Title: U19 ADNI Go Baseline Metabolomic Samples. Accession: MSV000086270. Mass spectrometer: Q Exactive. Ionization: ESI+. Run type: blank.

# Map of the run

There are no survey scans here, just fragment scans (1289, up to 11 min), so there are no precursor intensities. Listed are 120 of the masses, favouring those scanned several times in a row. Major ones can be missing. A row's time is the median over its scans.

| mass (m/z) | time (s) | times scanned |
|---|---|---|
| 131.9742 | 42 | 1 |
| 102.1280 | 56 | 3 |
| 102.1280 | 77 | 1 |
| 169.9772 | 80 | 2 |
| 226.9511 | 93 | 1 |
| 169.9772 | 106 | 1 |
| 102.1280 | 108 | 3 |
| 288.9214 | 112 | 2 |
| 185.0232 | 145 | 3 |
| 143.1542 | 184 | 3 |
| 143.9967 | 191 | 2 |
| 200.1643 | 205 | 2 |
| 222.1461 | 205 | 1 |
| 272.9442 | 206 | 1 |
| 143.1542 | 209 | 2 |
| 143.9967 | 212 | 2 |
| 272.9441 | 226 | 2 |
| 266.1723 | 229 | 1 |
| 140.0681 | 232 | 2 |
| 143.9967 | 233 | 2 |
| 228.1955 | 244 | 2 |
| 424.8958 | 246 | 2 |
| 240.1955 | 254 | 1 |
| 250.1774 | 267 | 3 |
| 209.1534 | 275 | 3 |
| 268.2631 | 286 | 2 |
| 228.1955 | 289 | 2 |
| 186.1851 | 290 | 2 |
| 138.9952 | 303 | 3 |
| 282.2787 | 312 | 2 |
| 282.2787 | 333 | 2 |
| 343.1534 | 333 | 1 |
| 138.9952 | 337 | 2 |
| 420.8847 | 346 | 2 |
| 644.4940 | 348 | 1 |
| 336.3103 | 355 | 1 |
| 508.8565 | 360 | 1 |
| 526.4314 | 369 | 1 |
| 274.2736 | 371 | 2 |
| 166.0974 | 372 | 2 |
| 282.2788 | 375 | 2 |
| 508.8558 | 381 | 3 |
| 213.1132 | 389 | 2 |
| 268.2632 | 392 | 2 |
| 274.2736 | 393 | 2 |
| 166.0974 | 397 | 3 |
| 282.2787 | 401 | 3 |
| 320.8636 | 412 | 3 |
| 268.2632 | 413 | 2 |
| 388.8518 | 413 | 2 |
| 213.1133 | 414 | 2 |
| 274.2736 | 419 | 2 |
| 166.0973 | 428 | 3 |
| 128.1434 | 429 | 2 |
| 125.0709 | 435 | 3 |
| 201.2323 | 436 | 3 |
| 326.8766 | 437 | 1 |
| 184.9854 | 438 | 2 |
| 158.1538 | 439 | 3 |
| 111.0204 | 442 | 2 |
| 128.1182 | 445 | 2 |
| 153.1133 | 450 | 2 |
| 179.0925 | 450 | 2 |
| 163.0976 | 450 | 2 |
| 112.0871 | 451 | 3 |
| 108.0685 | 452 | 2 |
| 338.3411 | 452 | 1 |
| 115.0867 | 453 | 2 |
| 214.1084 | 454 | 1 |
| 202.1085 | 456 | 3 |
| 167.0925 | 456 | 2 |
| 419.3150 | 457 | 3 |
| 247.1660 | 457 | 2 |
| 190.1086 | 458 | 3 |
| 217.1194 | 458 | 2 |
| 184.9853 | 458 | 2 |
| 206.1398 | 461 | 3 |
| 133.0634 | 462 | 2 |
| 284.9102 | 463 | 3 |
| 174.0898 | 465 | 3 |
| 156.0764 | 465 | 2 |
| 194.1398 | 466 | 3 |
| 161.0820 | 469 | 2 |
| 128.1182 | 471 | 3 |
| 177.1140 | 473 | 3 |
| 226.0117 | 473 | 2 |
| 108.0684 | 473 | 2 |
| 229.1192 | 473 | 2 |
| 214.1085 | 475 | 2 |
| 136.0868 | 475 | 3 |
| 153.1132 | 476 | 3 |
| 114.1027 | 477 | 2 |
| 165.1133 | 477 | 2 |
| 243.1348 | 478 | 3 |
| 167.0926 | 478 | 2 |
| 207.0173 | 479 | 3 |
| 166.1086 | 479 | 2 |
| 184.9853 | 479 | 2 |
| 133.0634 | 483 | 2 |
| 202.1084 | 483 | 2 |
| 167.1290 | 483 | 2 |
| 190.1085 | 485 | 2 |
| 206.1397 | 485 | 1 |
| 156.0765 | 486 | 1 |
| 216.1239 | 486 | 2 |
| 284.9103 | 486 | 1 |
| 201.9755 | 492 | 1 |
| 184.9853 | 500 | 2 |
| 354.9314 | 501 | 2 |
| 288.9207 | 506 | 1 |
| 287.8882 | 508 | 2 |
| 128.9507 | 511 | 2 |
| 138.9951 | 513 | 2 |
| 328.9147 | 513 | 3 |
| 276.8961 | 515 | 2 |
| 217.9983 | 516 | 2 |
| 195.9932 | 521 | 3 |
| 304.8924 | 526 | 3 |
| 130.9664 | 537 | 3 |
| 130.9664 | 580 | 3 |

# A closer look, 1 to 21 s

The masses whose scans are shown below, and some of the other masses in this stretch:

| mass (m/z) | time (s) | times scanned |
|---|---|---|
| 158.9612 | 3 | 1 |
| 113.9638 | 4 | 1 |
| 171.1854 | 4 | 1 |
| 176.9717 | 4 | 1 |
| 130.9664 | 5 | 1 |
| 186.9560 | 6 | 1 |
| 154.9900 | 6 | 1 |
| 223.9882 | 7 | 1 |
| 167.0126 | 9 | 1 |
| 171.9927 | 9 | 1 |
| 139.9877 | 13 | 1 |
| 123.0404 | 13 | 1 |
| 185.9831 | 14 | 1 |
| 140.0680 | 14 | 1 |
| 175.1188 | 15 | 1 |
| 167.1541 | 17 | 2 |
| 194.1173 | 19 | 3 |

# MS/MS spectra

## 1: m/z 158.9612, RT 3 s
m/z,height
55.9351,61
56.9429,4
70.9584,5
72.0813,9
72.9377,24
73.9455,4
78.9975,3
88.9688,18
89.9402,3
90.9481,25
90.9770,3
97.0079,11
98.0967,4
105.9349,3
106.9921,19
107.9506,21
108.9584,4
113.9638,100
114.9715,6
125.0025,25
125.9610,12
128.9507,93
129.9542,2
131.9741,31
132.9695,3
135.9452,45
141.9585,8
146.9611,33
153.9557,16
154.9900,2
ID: Reads as inorganic or metal-containing ion.

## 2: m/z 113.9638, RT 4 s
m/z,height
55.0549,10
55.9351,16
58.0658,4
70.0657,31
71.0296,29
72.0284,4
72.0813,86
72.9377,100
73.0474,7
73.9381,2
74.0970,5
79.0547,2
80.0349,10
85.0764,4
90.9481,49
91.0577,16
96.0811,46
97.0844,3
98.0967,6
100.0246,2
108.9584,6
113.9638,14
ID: Reads as iron adduct ion (FeC2H4NO+). This scan alone may not settle the call.

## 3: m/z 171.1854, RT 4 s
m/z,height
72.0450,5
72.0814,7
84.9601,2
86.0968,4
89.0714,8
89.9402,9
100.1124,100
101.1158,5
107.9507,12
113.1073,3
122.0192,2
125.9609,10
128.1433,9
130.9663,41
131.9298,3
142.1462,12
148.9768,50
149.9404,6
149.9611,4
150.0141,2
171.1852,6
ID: The ion is C10H23N2+. This scan alone may not settle the call.

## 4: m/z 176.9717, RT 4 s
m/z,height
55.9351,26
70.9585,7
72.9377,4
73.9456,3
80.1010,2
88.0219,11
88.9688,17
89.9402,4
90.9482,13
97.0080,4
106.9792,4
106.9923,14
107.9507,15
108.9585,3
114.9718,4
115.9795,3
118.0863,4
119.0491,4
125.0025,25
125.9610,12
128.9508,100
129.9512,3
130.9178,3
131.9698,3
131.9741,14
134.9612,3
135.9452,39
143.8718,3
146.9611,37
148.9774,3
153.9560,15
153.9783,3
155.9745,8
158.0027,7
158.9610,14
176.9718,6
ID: Reads as inorganic or metal-containing ion.

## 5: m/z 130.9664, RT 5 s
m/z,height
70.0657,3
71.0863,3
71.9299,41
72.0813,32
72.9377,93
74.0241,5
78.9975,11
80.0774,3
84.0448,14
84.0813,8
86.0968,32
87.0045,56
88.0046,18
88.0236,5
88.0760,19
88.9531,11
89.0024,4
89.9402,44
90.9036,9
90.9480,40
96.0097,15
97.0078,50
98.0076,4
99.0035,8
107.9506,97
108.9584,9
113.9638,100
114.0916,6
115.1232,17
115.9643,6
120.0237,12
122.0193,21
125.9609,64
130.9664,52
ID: Reads as iron adduct ion (FeC2H5NO2+).

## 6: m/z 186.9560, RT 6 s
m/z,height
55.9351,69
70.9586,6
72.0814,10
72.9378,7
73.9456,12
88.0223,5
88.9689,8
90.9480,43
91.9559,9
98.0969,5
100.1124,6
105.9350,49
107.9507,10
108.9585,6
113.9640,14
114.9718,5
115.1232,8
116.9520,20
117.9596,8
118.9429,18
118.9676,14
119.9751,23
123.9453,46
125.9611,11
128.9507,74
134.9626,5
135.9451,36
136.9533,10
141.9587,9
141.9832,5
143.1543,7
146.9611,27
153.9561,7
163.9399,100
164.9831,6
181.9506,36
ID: Reads as inorganic or metal-containing ion.

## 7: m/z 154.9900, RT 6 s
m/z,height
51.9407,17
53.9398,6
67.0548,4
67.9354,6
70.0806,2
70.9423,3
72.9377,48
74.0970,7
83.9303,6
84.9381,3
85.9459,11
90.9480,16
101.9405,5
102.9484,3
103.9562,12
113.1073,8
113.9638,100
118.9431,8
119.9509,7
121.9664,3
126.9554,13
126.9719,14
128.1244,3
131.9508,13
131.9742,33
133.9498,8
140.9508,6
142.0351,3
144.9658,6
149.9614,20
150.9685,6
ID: Reads as inorganic or metal-containing ion.

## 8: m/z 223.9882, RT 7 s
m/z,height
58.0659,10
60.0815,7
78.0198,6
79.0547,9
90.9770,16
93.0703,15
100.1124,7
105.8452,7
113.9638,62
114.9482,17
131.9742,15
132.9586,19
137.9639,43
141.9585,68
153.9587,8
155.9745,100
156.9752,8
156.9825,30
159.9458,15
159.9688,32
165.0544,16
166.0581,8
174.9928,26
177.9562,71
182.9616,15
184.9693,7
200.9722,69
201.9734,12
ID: Reads as inorganic or metal-containing ion.

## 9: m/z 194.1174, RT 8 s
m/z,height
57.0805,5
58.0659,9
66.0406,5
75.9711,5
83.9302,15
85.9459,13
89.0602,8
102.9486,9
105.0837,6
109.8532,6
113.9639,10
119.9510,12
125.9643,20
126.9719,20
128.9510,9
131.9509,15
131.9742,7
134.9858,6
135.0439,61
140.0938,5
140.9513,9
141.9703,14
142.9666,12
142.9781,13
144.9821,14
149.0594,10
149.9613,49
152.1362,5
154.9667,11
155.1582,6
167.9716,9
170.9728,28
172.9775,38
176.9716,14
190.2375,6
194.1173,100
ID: Tentative composition C11H16NO2+. This scan alone may not settle the call. Some main peaks are unassigned, so the spectrum may be mixed.

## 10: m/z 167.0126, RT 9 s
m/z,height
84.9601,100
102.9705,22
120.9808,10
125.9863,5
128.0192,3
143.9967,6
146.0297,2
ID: Reads as inorganic or metal-containing ion.

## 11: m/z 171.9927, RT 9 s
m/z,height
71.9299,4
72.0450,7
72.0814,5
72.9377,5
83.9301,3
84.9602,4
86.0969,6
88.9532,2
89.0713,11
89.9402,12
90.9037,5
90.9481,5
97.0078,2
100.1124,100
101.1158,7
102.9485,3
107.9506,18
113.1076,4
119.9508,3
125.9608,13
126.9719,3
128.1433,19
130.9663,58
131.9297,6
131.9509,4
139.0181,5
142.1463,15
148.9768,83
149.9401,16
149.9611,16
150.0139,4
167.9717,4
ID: Reads as inorganic or metal-containing ion.

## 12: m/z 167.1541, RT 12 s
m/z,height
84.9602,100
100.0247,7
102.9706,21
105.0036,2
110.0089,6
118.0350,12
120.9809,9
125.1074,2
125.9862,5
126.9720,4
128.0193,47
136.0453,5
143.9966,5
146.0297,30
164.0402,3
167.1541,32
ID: Tentative composition C10H19N2+. The call may need more than this one scan. Some main peaks are unassigned, so the spectrum may be mixed.

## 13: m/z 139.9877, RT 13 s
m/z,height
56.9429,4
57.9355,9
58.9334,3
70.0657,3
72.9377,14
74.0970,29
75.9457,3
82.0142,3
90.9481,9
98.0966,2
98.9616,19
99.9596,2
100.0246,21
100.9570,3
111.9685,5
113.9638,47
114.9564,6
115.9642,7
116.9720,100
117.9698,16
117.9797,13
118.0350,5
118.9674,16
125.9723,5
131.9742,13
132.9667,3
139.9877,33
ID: Reads as inorganic or metal-containing ion.

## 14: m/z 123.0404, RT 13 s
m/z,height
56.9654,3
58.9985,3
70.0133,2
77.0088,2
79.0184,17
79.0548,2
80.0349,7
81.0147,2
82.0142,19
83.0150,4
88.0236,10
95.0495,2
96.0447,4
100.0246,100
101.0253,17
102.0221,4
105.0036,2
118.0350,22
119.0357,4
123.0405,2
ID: Reads as magnesium adduct ion (MgC4H7N2O+).

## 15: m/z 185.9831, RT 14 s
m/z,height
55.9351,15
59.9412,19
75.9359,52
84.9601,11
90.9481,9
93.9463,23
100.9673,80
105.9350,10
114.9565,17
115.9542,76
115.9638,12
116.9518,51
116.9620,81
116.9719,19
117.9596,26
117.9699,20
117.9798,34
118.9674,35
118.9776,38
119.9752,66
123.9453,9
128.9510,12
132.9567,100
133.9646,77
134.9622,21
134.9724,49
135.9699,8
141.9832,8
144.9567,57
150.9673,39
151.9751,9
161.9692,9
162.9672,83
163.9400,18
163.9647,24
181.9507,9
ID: Reads as inorganic or metal-containing ion.

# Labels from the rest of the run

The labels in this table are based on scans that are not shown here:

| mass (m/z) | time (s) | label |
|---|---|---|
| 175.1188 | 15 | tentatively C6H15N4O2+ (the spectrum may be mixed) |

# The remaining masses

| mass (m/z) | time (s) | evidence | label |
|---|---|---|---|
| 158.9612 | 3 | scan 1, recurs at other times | probably an inorganic or metal-containing ion (perhaps background, or a peak's tail) |
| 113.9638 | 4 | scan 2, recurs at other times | probably an iron adduct ion (perhaps background, or a peak's tail) |
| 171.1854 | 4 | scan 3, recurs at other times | probably C10H23N2+ (perhaps background, or a peak's tail) |
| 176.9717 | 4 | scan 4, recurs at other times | probably an inorganic or metal-containing ion (perhaps background, or a peak's tail) |
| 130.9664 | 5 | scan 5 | probably an iron adduct ion |
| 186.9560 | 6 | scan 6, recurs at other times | probably an inorganic or metal-containing ion (perhaps background, or a peak's tail) |
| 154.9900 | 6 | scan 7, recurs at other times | probably an inorganic or metal-containing ion (perhaps background, or a peak's tail) |
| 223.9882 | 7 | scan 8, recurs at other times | probably an inorganic or metal-containing ion (perhaps background, or a peak's tail) |
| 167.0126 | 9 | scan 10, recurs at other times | probably an inorganic or metal-containing ion (perhaps background, or a peak's tail) |
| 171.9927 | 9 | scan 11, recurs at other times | probably an inorganic or metal-containing ion (perhaps background, or a peak's tail) |
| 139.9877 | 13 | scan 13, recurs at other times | probably an inorganic or metal-containing ion (perhaps background, or a peak's tail) |
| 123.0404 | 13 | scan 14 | probably a magnesium adduct ion |
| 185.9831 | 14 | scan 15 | probably an inorganic or metal-containing ion |
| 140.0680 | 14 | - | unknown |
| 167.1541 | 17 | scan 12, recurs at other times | tentatively C10H19N2+ (the spectrum may be mixed) (perhaps background, or a peak's tail) |
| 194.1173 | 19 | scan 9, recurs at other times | tentatively C11H16NO2+ (the spectrum may be mixed) (perhaps background, or a peak's tail) |